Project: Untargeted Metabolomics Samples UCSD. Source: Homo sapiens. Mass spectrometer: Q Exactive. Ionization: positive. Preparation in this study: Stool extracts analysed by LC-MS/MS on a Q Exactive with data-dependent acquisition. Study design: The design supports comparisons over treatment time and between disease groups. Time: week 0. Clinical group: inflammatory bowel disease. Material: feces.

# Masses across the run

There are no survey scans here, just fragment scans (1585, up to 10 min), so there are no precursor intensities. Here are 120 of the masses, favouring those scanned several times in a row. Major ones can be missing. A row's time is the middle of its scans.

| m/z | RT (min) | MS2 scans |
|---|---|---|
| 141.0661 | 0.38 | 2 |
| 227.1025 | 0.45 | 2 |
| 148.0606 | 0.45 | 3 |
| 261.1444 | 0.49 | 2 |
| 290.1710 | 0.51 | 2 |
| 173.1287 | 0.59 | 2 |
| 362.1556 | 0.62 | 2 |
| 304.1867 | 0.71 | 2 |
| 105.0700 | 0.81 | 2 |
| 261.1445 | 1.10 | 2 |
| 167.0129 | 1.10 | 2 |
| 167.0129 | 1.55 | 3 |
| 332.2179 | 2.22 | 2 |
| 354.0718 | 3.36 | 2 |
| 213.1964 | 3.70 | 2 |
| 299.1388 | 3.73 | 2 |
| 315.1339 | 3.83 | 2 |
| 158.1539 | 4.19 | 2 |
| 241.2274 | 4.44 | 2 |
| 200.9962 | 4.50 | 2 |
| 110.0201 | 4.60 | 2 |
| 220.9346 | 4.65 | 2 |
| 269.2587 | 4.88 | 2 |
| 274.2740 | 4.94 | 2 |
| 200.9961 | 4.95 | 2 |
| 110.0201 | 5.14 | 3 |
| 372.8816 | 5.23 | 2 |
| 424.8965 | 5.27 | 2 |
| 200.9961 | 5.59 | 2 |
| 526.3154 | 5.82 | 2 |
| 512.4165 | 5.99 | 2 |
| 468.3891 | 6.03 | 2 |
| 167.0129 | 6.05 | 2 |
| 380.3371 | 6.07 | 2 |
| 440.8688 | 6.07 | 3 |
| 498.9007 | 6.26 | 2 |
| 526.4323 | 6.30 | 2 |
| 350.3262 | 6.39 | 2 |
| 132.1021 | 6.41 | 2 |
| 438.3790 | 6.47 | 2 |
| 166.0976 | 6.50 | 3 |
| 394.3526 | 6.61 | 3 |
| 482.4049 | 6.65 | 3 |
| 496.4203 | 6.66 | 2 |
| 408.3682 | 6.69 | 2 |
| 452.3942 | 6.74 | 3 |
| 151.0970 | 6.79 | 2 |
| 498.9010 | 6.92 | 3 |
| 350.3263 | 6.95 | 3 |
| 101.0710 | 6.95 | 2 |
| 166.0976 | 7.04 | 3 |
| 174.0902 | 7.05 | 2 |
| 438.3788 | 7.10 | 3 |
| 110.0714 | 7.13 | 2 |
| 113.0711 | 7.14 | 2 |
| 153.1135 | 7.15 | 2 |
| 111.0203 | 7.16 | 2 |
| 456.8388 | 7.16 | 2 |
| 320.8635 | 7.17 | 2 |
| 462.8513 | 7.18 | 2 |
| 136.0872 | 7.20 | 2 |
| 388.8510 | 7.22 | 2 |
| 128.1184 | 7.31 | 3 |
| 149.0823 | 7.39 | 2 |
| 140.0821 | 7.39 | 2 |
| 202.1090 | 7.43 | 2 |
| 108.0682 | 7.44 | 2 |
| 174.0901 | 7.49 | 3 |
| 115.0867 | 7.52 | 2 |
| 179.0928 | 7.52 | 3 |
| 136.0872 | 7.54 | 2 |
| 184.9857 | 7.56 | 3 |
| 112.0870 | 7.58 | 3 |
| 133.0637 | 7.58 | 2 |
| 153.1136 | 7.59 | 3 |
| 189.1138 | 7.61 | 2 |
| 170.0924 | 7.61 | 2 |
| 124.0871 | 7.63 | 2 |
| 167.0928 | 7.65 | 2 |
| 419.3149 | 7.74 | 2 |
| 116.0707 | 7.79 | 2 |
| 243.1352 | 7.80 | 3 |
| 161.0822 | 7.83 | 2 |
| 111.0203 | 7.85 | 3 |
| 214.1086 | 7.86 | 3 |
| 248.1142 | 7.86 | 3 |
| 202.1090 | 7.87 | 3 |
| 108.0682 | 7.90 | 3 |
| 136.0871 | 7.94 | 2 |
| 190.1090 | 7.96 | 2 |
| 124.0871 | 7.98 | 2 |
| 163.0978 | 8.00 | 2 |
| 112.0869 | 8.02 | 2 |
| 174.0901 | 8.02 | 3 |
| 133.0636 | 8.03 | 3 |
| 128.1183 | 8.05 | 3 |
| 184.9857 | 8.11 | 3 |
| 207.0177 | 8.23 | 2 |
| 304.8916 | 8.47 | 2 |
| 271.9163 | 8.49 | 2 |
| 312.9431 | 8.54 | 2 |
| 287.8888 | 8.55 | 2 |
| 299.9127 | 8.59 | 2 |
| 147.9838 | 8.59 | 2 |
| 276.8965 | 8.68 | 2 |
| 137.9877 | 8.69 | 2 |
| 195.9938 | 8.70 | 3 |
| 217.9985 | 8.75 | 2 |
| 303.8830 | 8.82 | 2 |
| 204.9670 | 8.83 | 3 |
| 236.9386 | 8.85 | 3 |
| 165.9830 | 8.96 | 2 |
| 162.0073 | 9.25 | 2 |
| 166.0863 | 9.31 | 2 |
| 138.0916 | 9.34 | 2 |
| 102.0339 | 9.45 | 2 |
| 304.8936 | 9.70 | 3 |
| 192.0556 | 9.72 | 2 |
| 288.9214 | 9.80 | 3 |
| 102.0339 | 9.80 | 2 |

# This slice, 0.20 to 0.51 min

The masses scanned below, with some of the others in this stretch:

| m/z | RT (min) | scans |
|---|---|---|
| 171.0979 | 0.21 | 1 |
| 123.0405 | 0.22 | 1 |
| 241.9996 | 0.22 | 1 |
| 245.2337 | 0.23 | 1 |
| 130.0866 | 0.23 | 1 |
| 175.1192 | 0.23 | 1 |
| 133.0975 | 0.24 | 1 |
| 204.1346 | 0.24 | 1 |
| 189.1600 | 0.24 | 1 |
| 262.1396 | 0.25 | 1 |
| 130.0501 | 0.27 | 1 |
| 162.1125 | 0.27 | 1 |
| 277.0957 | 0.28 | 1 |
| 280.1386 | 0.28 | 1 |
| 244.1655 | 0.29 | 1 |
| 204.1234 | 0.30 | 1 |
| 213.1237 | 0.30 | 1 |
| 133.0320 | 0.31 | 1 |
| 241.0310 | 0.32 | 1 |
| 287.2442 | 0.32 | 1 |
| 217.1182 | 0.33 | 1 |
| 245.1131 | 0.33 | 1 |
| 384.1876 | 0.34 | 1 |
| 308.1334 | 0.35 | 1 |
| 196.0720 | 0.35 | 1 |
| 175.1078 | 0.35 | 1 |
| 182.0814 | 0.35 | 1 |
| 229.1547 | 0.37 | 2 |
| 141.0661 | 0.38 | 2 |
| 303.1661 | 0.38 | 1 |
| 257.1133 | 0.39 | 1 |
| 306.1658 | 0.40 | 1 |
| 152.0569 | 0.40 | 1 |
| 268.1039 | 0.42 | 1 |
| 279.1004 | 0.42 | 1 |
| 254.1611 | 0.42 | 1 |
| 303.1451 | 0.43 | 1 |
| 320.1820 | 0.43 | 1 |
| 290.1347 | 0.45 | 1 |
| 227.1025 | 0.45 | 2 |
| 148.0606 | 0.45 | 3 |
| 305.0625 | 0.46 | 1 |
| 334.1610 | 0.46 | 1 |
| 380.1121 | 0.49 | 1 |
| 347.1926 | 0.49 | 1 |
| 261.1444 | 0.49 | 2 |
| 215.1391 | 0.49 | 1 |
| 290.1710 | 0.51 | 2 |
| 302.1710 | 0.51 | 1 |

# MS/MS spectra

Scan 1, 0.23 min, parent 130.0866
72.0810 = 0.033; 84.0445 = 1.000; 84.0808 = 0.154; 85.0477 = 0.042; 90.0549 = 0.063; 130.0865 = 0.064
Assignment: C6H12NO2+; most likely C6H11NO2 as [M+H]+. No structure assigned. (p = 0.96). Class: Carboxylic acids and derivatives.
Peak formulas, by exact mass: 84.0445 C4H6NO+ (loss of C2H6O); 84.0808 C5H10N+ (loss of CH2O2); 90.0549 C3H8NO2+ (loss of C3H4); 130.0865 C6H12NO2+ (precursor)
Structure candidates for C6H11NO2 [M+H]+, most likely first: Pipecolic acid, O=C(O)C1CCCCN1 17%; 2-(prop-1-en-2-ylamino)propanoic acid, C=C(C)NC(C)C(=O)O 7%; none of these 76%

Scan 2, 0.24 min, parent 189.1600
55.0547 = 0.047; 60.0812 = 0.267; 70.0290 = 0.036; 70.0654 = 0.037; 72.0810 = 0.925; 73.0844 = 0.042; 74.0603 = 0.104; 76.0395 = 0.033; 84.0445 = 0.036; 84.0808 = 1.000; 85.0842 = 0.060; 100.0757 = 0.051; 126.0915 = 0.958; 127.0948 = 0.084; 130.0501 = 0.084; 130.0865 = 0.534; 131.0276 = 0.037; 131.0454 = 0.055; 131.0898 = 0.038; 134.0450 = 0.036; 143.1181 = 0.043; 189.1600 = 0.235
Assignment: The ion is C9H21N2O2+. (p = 0.94).
Peak formulas, by exact mass: 55.0547 C4H7+; 60.0812 C3H10N+; 72.0810 C4H10N+; 74.0603 C3H8NO+; 84.0808 C5H10N+; 100.0757 C5H10NO+ (loss of C4H11NO); 126.0915 C7H12NO+; 130.0865 C6H12NO2+ (loss of C3H9N); 143.1181 C7H15N2O+ (loss of C2H6O); 189.1600 C9H21N2O2+ (precursor)

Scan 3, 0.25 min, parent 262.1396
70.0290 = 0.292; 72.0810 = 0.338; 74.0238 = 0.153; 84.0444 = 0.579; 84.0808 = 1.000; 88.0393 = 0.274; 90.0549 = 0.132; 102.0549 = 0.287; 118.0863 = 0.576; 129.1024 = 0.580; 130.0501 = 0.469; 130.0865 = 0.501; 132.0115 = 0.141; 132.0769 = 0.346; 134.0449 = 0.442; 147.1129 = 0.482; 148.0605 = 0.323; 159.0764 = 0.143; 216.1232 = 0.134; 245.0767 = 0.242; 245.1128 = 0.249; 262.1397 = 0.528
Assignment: C10H20N3O5+; most likely C10H19N3O5 as [M+H]+. No structure assigned. (p = 0.98).
Peak formulas, by exact mass: 70.0290 C3H4NO+; 72.0810 C4H10N+; 74.0238 C2H4NO2+; 84.0444 C4H6NO+; 84.0808 C5H10N+; 88.0393 C3H6NO2+; 90.0549 C3H8NO2+; 102.0549 C4H8NO2+; 118.0863 C5H12NO2+; 129.1024 C6H13N2O+; 130.0501 C5H8NO3+; 130.0865 C6H12NO2+; 132.0769 C4H10N3O2+; 134.0449 C4H8NO4+; 147.1129 C6H15N2O2+; 148.0605 C5H10NO4+; 159.0764 C6H11N2O3+; 245.1128 C10H17N2O5+ (loss of NH3); 262.1397 C10H20N3O5+ (precursor)
Structure candidates for C10H19N3O5 [M+H]+, most likely first: Alpha-Aspartyl-lysine, NCCCCC(NC(=O)C(N)CC(=O)O)C(=O)O 7%; Aspartylysine, NCCCCC(NC(=O)CC(N)C(=O)O)C(=O)O 7%; H-Lys-Asp-OH, NCCCCC(N)C(=O)NC(CC(=O)O)C(=O)O 4%; none of these 82%

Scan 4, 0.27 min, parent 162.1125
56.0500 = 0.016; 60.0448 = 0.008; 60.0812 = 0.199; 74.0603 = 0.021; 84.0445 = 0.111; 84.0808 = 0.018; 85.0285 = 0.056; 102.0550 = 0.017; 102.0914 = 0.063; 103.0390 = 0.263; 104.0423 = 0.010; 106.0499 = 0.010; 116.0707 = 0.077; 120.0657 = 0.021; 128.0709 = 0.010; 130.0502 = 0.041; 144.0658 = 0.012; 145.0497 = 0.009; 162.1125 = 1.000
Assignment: The ion is C7H16NO3+. (p = 1.00). Class: Organonitrogen compounds.
Peak formulas, by exact mass: 56.0500 C3H6N+; 60.0812 C3H10N+; 74.0603 C3H8NO+ (loss of C4H8O2); 84.0445 C4H6NO+; 84.0808 C5H10N+ (loss of C2H6O3); 85.0285 C4H5O2+; 102.0550 C4H8NO2+ (loss of C3H8O); 102.0914 C5H12NO+ (loss of C2H4O2); 103.0390 C4H7O3+ (loss of C3H9N); 116.0707 C5H10NO2+ (loss of C2H6O); 120.0657 C4H10NO3+ (loss of C3H6); 162.1125 C7H16NO3+ (precursor)

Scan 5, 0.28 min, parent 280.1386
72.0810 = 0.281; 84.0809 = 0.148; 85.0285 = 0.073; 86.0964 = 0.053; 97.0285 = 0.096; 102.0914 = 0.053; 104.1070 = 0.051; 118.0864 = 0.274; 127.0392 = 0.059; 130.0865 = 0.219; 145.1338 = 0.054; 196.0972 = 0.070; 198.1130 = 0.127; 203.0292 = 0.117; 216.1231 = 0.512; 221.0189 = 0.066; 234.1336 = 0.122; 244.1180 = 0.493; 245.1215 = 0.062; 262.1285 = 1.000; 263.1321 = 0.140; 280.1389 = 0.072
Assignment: C11H22NO7+; most likely C11H21NO7 as [M+H]+. No structure assigned. (p = 0.94). Class: Carboxylic acids and derivatives.
Peak formulas, by exact mass: 72.0810 C4H10N+; 84.0809 C5H10N+; 85.0285 C4H5O2+; 86.0964 C5H12N+; 97.0285 C5H5O2+; 102.0914 C5H12NO+; 104.1070 C5H14NO+; 118.0864 C5H12NO2+; 127.0392 C6H7O3+; 130.0865 C6H12NO2+; 196.0972 C10H14NO3+; 198.1130 C10H16NO3+; 216.1231 C10H18NO4+ (loss of CH2O2 + H2O); 234.1336 C10H20NO5+ (loss of CH2O2); 244.1180 C11H18NO5+ (loss of 2 H2O); 262.1285 C11H20NO6+ (loss of H2O); 280.1389 C11H22NO7+ (precursor)
Structure candidates for C11H21NO7 [M+H]+, most likely first: CC(C)C(NCC(=O)C(O)C(O)C(O)CO)C(=O)O 14%; N-(1-Deoxy-1-fructosyl)valine, CC(C)C(NCC1(O)OC(CO)C(O)C1O)C(=O)O 11%; N-(1-deoxy-fructopyranos-1-yl)-valine betaine, CC(C)C(NCC1(O)OCC(O)C(O)C1O)C(=O)O 9%; none of these 66%

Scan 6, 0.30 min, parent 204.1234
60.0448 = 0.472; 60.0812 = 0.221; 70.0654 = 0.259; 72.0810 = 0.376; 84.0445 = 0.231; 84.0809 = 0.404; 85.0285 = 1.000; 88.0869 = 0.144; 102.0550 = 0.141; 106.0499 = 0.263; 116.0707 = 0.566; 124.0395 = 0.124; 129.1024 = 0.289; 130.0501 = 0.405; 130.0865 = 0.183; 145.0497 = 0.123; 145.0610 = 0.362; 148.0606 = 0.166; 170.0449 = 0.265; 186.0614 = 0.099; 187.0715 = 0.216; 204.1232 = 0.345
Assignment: The ion is C9H18NO4+. (p = 1.00).
Peak formulas, by exact mass: 60.0448 C2H6NO+; 60.0812 C3H10N+; 70.0654 C4H8N+; 72.0810 C4H10N+; 84.0445 C4H6NO+; 84.0809 C5H10N+; 85.0285 C4H5O2+; 102.0550 C4H8NO2+; 106.0499 C3H8NO3+ (loss of C6H10O); 116.0707 C5H10NO2+ (loss of C4H8O2); 124.0395 C6H6NO2+; 130.0501 C5H8NO3+ (loss of C4H10O); 130.0865 C6H12NO2+ (loss of C3H6O2); 145.0497 C6H9O4+ (loss of C3H9N); 148.0606 C5H10NO4+ (loss of C4H8); 204.1232 C9H18NO4+ (precursor)

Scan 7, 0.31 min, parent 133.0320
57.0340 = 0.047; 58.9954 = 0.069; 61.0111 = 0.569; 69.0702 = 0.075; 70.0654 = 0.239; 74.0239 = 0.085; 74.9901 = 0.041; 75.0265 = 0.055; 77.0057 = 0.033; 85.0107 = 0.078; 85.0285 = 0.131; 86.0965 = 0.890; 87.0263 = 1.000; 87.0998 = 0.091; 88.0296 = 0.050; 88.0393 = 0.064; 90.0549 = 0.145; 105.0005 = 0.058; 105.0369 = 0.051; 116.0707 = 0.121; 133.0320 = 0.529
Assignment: Mass differences fit CH2O2 to 87.0263, CH4S to 85.0285. Fragments with one fitting formula: 85.0285 C4H5O2+, 69.0702 C5H9+.

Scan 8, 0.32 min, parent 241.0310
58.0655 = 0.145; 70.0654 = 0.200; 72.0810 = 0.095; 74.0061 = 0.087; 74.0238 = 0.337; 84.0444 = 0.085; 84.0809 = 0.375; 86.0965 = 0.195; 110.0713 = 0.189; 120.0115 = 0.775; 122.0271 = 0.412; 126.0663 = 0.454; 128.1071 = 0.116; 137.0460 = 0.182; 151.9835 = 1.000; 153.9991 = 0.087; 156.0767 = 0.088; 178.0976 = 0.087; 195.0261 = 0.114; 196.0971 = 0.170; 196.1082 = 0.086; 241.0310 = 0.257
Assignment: Likely Cystine, NC(CSSCC(N)C(=O)O)C(=O)O (C6H12N2O4S2, [M+H]+). (p = 0.82). Class: Carboxylic acids and derivatives.
Peak formulas, by exact mass: 58.0655 C3H8N+; 70.0654 C4H8N+; 72.0810 C4H10N+; 74.0061 C2H4NS+; 74.0238 C2H4NO2+; 84.0444 C4H6NO+; 84.0809 C5H10N+; 86.0965 C5H12N+; 120.0115 C3H6NO2S+; 122.0271 C3H8NO2S+; 137.0460 C5H13S2+; 151.9835 C3H6NO2S2+ (loss of C3H7NO2); 153.9991 C3H8NO2S2+ (loss of C3H5NO2); 195.0261 C5H11N2O2S2+ (loss of CH2O2); 241.0310 C6H13N2O4S2+ (precursor)
Structure candidates for C6H12N2O4S2 [M+H]+, most likely first: Cystine, NC(CSSCC(N)C(=O)O)C(=O)O 82%; none of these 18%

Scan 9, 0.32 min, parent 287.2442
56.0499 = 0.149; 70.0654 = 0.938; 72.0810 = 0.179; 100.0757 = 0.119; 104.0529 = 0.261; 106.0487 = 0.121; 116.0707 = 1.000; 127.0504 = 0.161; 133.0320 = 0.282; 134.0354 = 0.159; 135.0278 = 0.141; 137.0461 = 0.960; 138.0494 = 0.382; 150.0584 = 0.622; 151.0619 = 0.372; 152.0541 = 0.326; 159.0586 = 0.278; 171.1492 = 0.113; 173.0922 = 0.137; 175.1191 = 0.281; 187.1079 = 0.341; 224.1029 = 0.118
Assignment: The ion is C14H31N4O2+. A better scan would help confirm this.

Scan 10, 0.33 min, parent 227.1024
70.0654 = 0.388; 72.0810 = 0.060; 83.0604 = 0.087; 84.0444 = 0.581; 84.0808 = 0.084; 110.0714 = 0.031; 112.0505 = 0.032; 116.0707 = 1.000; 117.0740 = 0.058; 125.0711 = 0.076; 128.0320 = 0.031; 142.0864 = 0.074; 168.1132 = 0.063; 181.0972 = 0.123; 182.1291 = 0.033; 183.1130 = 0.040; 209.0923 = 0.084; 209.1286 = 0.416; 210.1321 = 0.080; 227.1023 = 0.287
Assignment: The ion is C10H15N2O4+. (p = 1.00). Class: Carboxylic acids and derivatives.
Peak formulas, by exact mass: 70.0654 C4H8N+; 72.0810 C4H10N+; 83.0604 C4H7N2+; 84.0444 C4H6NO+; 84.0808 C5H10N+; 116.0707 C5H10NO2+; 125.0711 C6H9N2O+; 142.0864 C7H12NO2+ (loss of C3H3NO2); 181.0972 C9H13N2O2+ (loss of CH2O2); 183.1130 C9H15N2O2+ (loss of CO2); 209.0923 C10H13N2O3+ (loss of H2O); 227.1023 C10H15N2O4+ (precursor)

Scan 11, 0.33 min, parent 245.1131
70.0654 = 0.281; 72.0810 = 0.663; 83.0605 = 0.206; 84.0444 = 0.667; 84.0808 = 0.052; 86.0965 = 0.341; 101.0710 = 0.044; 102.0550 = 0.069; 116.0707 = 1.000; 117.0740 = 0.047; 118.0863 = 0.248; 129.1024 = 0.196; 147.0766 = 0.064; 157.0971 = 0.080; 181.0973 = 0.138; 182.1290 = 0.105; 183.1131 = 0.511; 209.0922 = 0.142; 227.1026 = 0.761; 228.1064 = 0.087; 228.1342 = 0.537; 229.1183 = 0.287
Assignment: C10H17N2O5+; most likely C10H16N2O5 as [M+H]+. No structure assigned. (p = 0.98). Class: Carboxylic acids and derivatives.
Peak formulas, by exact mass: 70.0654 C4H8N+; 72.0810 C4H10N+; 83.0605 C4H7N2+; 84.0444 C4H6NO+; 84.0808 C5H10N+; 86.0965 C5H12N+; 101.0710 C4H9N2O+; 102.0550 C4H8NO2+; 116.0707 C5H10NO2+; 118.0863 C5H12NO2+; 129.1024 C6H13N2O+; 147.0766 C5H11N2O3+ (loss of C5H6O2); 157.0971 C7H13N2O2+ (loss of C3H4O3); 181.0973 C9H13N2O2+ (loss of CH2O2 + H2O); 183.1131 C9H15N2O2+ (loss of CH2O3); 209.0922 C10H13N2O3+ (loss of 2 H2O); 227.1026 C10H15N2O4+ (loss of H2O)
Structure candidates for C10H16N2O5 [M+H]+, most likely first: Glu-Pro, NC(CCC(=O)O)C(=O)N1CCCC1C(=O)O 10%; none of these 90%

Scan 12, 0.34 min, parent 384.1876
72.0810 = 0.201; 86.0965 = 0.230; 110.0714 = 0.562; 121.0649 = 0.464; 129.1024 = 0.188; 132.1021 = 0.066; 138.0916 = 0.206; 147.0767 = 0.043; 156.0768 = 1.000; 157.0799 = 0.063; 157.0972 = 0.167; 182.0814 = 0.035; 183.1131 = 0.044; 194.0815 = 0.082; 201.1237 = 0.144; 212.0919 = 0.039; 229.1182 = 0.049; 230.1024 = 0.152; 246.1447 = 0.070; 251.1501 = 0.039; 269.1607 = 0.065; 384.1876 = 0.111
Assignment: C16H26N5O6+; most likely C16H25N5O6 as [M+H]+. No structure assigned. (p = 0.94). Class: Polypeptides.
Peak formulas, by exact mass: 72.0810 C4H10N+; 86.0965 C5H12N+; 110.0714 C5H8N3+; 121.0649 C8H9O+; 129.1024 C6H13N2O+; 132.1021 C6H14NO2+; 138.0916 C8H12NO+; 147.0767 C5H11N2O3+; 156.0768 C6H10N3O2+; 157.0972 C7H13N2O2+; 183.1131 C9H15N2O2+; 194.0815 C10H12NO3+; 201.1237 C9H17N2O3+; 229.1182 C10H17N2O4+; 230.1024 C10H16NO5+; 246.1447 C10H20N3O4+; 269.1607 C12H21N4O3+; 384.1876 C16H26N5O6+ (precursor)

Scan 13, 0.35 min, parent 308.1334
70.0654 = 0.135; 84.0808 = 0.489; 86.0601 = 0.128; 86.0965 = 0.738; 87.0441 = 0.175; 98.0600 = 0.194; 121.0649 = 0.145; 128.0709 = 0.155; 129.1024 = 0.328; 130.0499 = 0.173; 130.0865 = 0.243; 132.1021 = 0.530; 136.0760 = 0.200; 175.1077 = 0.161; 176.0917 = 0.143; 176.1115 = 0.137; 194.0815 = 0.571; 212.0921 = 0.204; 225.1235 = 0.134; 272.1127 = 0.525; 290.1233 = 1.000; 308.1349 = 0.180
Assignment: Tentative composition C12H22NO8+. (p = 0.70).
Peak formulas, by exact mass: 70.0654 C4H8N+; 84.0808 C5H10N+; 86.0601 C4H8NO+; 86.0965 C5H12N+; 87.0441 C4H7O2+; 98.0600 C5H8NO+; 121.0649 C8H9O+; 128.0709 C6H10NO2+; 130.0499 C5H8NO3+; 130.0865 C6H12NO2+; 132.1021 C6H14NO2+; 136.0760 C8H10NO+; 176.0917 C7H14NO4+; 194.0815 C10H12NO3+; 212.0921 C10H14NO4+; 272.1127 C12H18NO6+ (loss of 2 H2O); 290.1233 C12H20NO7+ (loss of H2O); 308.1349 C12H22NO8+ (precursor)

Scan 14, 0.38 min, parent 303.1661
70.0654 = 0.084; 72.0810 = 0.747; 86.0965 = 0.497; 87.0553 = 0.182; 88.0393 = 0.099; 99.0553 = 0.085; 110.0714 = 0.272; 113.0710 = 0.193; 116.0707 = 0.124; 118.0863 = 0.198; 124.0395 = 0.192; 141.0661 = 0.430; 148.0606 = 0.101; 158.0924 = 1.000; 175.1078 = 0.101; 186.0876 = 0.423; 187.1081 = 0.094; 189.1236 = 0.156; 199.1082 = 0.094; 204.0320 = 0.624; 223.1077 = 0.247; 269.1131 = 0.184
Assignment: [M+H]+ of C12H22N4O5; a weak lead is Asn-Ala-Val, CC(NC(=O)C(N)CC(N)=O)C(=O)NC(C(=O)O)C(C)C or something close to it. (p = 0.61).
Peak formulas, by exact mass: 70.0654 C4H8N+; 72.0810 C4H10N+; 86.0965 C5H12N+; 87.0553 C3H7N2O+; 88.0393 C3H6NO2+; 99.0553 C4H7N2O+; 110.0714 C5H8N3+; 113.0710 C5H9N2O+; 116.0707 C5H10NO2+; 118.0863 C5H12NO2+; 124.0395 C6H6NO2+; 141.0661 C6H9N2O2+; 148.0606 C5H10NO4+; 158.0924 C6H12N3O2+; 175.1078 C7H15N2O3+; 186.0876 C7H12N3O3+; 187.1081 C8H15N2O3+; 189.1236 C8H17N2O3+; 199.1082 C9H15N2O3+; 223.1077 C11H15N2O3+

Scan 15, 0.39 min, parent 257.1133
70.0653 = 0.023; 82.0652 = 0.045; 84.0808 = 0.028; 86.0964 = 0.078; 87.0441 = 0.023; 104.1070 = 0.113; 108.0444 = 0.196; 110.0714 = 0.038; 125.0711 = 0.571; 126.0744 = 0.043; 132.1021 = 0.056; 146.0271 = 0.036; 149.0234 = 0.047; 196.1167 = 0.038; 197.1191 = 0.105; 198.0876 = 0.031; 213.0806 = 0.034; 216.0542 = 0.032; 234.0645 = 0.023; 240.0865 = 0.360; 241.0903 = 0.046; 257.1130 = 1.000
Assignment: Tentatively 1-(beta-Ribofuranosyl)-1,4-dihydronicotinamide, NC(=O)C1=CN(C2OC(CO)C(O)C2O)C=CC1 (C11H16N2O5, [M+H]+). (p = 0.51).
Peak formulas, by exact mass: 70.0653 C4H8N+; 82.0652 C5H8N+; 84.0808 C5H10N+; 86.0964 C5H12N+; 87.0441 C4H7O2+; 104.1070 C5H14NO+; 108.0444 C6H6NO+; 125.0711 C6H9N2O+; 132.1021 C6H14NO2+; 149.0234 C8H5O3+; 240.0865 C11H14NO5+ (loss of NH3); 257.1130 C11H17N2O5+ (precursor)
Structure candidates for C11H16N2O5 [M+H]+, most likely first: 1-(beta-Ribofuranosyl)-1,4-dihydronicotinamide, NC(=O)C1=CN(C2OC(CO)C(O)C2O)C=CC1 51%; O=C(NC1OC(CO)C(O)C1O)C1=CN=CCC1 4%; none of these 45%

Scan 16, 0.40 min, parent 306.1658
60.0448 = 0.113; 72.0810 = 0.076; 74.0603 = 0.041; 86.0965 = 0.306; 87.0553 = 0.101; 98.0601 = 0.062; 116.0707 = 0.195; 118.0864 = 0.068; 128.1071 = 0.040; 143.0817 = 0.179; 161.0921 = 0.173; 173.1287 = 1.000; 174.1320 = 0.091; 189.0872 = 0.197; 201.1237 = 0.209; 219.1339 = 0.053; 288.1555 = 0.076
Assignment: [M+H]+ of C12H23N3O6; a weak lead is Ser-Thr-Val, CC(C)C(NC(=O)C(NC(=O)C(N)CO)C(C)O)C(=O)O or something close to it. (p = 0.52).
Peak formulas, by exact mass: 60.0448 C2H6NO+; 72.0810 C4H10N+; 74.0603 C3H8NO+; 86.0965 C5H12N+; 87.0553 C3H7N2O+; 98.0601 C5H8NO+; 116.0707 C5H10NO2+; 118.0864 C5H12NO2+; 143.0817 C6H11N2O2+; 161.0921 C6H13N2O3+; 173.1287 C8H17N2O2+; 189.0872 C7H13N2O4+; 201.1237 C9H17N2O3+; 219.1339 C9H19N2O4+ (loss of C3H5NO2); 288.1555 C12H22N3O5+ (loss of H2O)
Structure candidates for C12H23N3O6 [M+H]+, most likely first: Ser-Thr-Val, CC(C)C(NC(=O)C(NC(=O)C(N)CO)C(C)O)C(=O)O 36%; none of these 64%

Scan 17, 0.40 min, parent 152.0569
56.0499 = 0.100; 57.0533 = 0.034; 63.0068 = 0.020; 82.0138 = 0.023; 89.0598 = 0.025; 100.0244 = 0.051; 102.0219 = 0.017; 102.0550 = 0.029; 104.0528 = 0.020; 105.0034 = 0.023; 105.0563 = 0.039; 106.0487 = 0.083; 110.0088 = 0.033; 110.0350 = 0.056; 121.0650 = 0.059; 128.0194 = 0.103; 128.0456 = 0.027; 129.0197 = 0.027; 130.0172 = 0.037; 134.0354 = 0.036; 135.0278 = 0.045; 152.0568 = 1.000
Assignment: The ion is C5H6N5O+.

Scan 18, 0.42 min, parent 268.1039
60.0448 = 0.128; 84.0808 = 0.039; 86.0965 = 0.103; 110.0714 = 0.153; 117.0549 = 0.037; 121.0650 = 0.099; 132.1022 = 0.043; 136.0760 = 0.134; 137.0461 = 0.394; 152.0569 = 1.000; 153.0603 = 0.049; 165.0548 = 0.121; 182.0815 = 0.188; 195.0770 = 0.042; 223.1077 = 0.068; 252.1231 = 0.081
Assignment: C10H14N5O4+; most likely C10H13N5O4 as [M+H]+. No structure assigned. (p = 0.98). Class: Purine nucleosides.
Peak formulas, by exact mass: 60.0448 C2H6NO+; 110.0714 C5H8N3+; 136.0760 C8H10NO+; 137.0461 C5H5N4O+; 152.0569 C5H6N5O+; 195.0770 C9H11N2O3+ (loss of CH3N3O)
Structure candidates for C10H13N5O4 [M+H]+, most likely first: 2'-Deoxyguanosine, N=c1nc(O)c2ncn(C3CC(O)C(CO)O3)c2[nH]1 21%; Nc1nc2nn(C3CC(O)C(CO)O3)cc2c(=O)[nH]1 6%; O=c1[nH]c(NC2CC(O)C(CO)O2)nc2nc[nH]c12 5%; none of these 68%

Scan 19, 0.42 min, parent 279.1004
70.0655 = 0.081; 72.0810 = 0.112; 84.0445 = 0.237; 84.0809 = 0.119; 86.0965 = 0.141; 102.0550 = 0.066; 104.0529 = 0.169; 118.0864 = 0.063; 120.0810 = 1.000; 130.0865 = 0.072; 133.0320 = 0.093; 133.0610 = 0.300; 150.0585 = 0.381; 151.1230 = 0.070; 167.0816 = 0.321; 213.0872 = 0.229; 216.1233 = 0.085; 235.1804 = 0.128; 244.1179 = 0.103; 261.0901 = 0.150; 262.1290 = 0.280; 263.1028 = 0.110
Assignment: [M+H]+ of C10H18N2O5S; a weak lead is Glu-Met, CSCCC(NC(=O)C(N)CCC(=O)O)C(=O)O or something close to it. (p = 0.54). Class: Carboxylic acids and derivatives.
Peak formulas, by exact mass: 70.0655 C4H8N+; 72.0810 C4H10N+; 84.0445 C4H6NO+; 84.0809 C5H10N+; 86.0965 C5H12N+; 102.0550 C4H8NO2+; 104.0529 C4H10NS+; 118.0864 C5H12NO2+; 120.0810 C8H10N+; 130.0865 C6H12NO2+; 133.0320 C5H9O2S+; 133.0610 C4H9N2O3+; 150.0585 C5H12NO2S+; 151.1230 C9H15N2+; 167.0816 C8H11N2O2+; 213.0872 C9H13N2O4+; 216.1233 C10H18NO4+ (loss of HNOS); 261.0901 C10H17N2O4S+ (loss of H2O)

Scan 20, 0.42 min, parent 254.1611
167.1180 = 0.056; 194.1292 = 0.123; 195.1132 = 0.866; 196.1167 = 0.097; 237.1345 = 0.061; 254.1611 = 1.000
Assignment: [M+H]+ of C11H19N5O2; a weak lead is Verpacamide A, NC(N)=NCCCC1NC(=O)C2CCCN2C1=O or something close to it. (p = 0.60). Class: Carboxylic acids and derivatives.
Peak formulas, by exact mass: 167.1180 C9H15N2O+ (loss of C2H5N3O); 194.1292 C10H16N3O+ (loss of CH4N2O); 195.1132 C10H15N2O2+ (loss of CH5N3); 237.1345 C11H17N4O2+ (loss of NH3); 254.1611 C11H20N5O2+ (precursor)

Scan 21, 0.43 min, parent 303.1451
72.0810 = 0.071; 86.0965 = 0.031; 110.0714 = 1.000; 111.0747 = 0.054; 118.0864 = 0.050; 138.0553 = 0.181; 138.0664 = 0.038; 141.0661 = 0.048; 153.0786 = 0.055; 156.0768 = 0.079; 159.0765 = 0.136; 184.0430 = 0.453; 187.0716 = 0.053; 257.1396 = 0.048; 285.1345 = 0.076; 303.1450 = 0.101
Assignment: C15H19N4O3+; most likely C15H18N4O3 as [M+H]+. No structure assigned. (p = 0.98). Class: Carboxylic acids and derivatives.
Peak formulas, by exact mass: 72.0810 C4H10N+; 110.0714 C5H8N3+; 118.0864 C5H12NO2+; 138.0553 C7H8NO2+; 141.0661 C6H9N2O2+; 156.0768 C6H10N3O2+; 159.0765 C6H11N2O3+; 257.1396 C14H17N4O+ (loss of CH2O2); 285.1345 C15H17N4O2+ (loss of H2O); 303.1450 C15H19N4O3+ (precursor)
Structure candidates for C15H18N4O3 [M+H]+, most likely first: Histidinyl-Phenylalanine, NC(Cc1cnc[nH]1)C(=O)NC(Cc1ccccc1)C(=O)O 23%; none of these 77%

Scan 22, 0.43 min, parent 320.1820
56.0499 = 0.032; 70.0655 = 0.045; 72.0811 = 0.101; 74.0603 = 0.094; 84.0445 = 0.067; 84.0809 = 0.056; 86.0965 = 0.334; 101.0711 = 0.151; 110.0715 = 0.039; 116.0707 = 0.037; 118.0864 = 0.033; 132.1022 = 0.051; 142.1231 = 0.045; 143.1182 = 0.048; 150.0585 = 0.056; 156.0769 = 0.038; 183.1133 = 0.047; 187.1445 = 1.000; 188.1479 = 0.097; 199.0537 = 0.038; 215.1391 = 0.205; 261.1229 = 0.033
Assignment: C13H26N3O6+; most likely C13H25N3O6 as [M+H]+. No structure assigned. (p = 0.97). Class: Polypeptides.
Peak formulas, by exact mass: 70.0655 C4H8N+; 72.0811 C4H10N+; 74.0603 C3H8NO+; 84.0445 C4H6NO+; 84.0809 C5H10N+; 86.0965 C5H12N+; 101.0711 C4H9N2O+; 132.1022 C6H14NO2+; 142.1231 C8H16NO+; 143.1182 C7H15N2O+; 183.1133 C9H15N2O2+; 187.1445 C9H19N2O2+; 215.1391 C10H19N2O3+
Structure candidates for C13H25N3O6 [M+H]+, most likely first: Thr-Leu-Ser, CC(C)CC(NC(=O)C(N)C(C)O)C(=O)NC(CO)C(=O)O 6%; Thr-Ile-Ser, CCC(C)C(NC(=O)C(N)C(C)O)C(=O)NC(CO)C(=O)O 4%; none of these 90%

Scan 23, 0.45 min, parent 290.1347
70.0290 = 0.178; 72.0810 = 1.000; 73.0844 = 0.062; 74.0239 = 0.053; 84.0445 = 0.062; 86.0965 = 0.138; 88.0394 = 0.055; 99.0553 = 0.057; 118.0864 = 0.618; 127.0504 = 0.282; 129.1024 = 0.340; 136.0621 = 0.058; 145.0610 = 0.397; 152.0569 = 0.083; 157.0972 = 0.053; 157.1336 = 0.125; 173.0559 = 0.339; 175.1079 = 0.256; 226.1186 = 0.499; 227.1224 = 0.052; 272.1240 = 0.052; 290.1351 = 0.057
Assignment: C11H20N3O6+; most likely C11H19N3O6 as [M+H]+. No structure assigned. (p = 0.98). Class: Polypeptides.
Peak formulas, by exact mass: 70.0290 C3H4NO+; 72.0810 C4H10N+; 74.0239 C2H4NO2+; 84.0445 C4H6NO+; 86.0965 C5H12N+; 88.0394 C3H6NO2+; 99.0553 C4H7N2O+; 118.0864 C5H12NO2+; 127.0504 C5H7N2O2+; 129.1024 C6H13N2O+; 145.0610 C5H9N2O3+; 157.0972 C7H13N2O2+; 157.1336 C8H17N2O+; 173.0559 C6H9N2O4+; 175.1079 C7H15N2O3+; 226.1186 C10H16N3O3+ (loss of CH2O2 + H2O); 272.1240 C11H18N3O5+ (loss of H2O); 290.1351 C11H20N3O6+ (precursor)
Structure candidates for C11H19N3O6 [M+H]+, most likely first: Asp-Gly-Val, CC(C)C(NC(=O)CNC(=O)C(N)CC(=O)O)C(=O)O 43%; none of these 57%

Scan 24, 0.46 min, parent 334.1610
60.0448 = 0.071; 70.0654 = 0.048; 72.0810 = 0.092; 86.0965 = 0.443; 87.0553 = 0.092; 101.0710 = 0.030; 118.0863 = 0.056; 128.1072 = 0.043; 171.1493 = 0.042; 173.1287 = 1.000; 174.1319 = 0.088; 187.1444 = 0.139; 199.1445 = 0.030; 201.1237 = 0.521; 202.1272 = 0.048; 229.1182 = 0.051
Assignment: C13H24N3O7+; most likely C13H23N3O7 as [M+H]+. No structure assigned. (p = 0.98). Class: Polypeptides.
Peak formulas, by exact mass: 60.0448 C2H6NO+; 70.0654 C4H8N+; 72.0810 C4H10N+; 86.0965 C5H12N+; 87.0553 C3H7N2O+; 118.0863 C5H12NO2+; 128.1072 C7H14NO+; 171.1493 C9H19N2O+; 173.1287 C8H17N2O2+; 187.1444 C9H19N2O2+; 201.1237 C9H17N2O3+; 229.1182 C10H17N2O4+
Structure candidates for C13H23N3O7 [M+H]+, most likely first: Ser-Leu-Asp, CC(C)CC(NC(=O)C(N)CO)C(=O)NC(CC(=O)O)C(=O)O 11%; Ser-Ile-Asp, CCC(C)C(NC(=O)C(N)CO)C(=O)NC(CC(=O)O)C(=O)O 3%; none of these 86%

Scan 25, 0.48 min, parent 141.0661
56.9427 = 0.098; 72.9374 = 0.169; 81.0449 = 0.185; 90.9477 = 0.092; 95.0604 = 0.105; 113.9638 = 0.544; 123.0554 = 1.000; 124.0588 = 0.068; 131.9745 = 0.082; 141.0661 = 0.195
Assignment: Tentative composition C6H9N2O2+. (p = 0.59).
Peak formulas, by exact mass: 81.0449 C4H5N2+ (loss of C2H4O2); 95.0604 C5H7N2+ (loss of CH2O2); 123.0554 C6H7N2O+ (loss of H2O); 141.0661 C6H9N2O2+ (precursor)
Structure candidates for C6H8N2O2 [M+H]+, most likely first: imidazole propionate, O=C(O)CCc1c[nH]cn1 33%; none of these 67%

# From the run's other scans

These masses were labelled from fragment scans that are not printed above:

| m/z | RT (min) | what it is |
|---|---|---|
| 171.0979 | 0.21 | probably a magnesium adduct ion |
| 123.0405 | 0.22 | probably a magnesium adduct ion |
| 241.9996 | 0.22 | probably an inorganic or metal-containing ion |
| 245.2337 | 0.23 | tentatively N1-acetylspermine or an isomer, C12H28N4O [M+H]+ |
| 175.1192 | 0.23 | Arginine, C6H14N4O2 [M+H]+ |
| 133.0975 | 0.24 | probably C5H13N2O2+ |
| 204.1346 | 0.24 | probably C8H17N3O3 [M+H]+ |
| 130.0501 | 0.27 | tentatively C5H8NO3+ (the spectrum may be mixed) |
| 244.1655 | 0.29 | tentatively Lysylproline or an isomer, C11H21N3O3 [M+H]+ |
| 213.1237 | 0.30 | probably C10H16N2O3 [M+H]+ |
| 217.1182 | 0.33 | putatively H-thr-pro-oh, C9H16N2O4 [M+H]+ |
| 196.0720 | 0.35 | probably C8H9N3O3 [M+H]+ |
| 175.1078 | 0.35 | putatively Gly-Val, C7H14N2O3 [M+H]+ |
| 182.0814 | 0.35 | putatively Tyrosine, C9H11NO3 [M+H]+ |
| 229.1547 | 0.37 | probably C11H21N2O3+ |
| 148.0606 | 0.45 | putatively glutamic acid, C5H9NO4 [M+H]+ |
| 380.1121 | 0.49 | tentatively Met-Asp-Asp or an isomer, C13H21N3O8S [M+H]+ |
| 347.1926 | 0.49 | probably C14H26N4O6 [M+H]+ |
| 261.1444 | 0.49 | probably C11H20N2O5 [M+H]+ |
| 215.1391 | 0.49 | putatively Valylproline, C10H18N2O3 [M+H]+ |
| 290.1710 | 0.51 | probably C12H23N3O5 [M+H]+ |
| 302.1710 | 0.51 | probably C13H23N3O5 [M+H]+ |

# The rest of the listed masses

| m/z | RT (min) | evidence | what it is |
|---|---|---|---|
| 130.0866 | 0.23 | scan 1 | probably C6H11NO2 [M+H]+ |
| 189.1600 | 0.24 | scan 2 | C9H21N2O2+ |
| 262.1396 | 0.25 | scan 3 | probably C10H19N3O5 [M+H]+ |
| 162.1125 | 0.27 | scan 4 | C7H16NO3+ |
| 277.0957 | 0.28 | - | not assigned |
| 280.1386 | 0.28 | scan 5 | probably C11H21NO7 [M+H]+ |
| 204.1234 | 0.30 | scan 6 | C9H18NO4+ |
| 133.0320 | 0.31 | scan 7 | not assigned |
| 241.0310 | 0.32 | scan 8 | likely Cystine, C6H12N2O4S2 [M+H]+ |
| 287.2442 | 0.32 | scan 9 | probably C14H31N4O2+ |
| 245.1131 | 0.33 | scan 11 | probably C10H16N2O5 [M+H]+ |
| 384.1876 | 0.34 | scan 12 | probably C16H25N5O6 [M+H]+ |
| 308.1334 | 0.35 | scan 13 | tentatively C12H22NO8+ |
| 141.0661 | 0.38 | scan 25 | tentatively C6H9N2O2+ |
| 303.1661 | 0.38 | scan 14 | tentatively Asn-Ala-Val or an isomer, C12H22N4O5 [M+H]+ |
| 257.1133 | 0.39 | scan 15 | tentatively 1-(beta-Ribofuranosyl)-1,4-dihydronicotinamide, C11H16N2O5 [M+H]+ |
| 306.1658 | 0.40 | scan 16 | tentatively Ser-Thr-Val or an isomer, C12H23N3O6 [M+H]+ |
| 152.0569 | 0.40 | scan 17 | probably C5H6N5O+ |
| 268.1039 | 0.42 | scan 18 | probably C10H13N5O4 [M+H]+ |
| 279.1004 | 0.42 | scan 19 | tentatively Glu-Met or an isomer, C10H18N2O5S [M+H]+ |
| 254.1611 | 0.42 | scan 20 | tentatively Verpacamide A or an isomer, C11H19N5O2 [M+H]+ |
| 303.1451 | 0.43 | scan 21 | probably C15H18N4O3 [M+H]+ |
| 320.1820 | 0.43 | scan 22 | probably C13H25N3O6 [M+H]+ |
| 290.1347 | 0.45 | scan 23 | probably C11H19N3O6 [M+H]+ |
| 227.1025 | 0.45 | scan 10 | C10H15N2O4+ |
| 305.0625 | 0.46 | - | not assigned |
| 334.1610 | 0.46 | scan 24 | probably C13H23N3O7 [M+H]+ |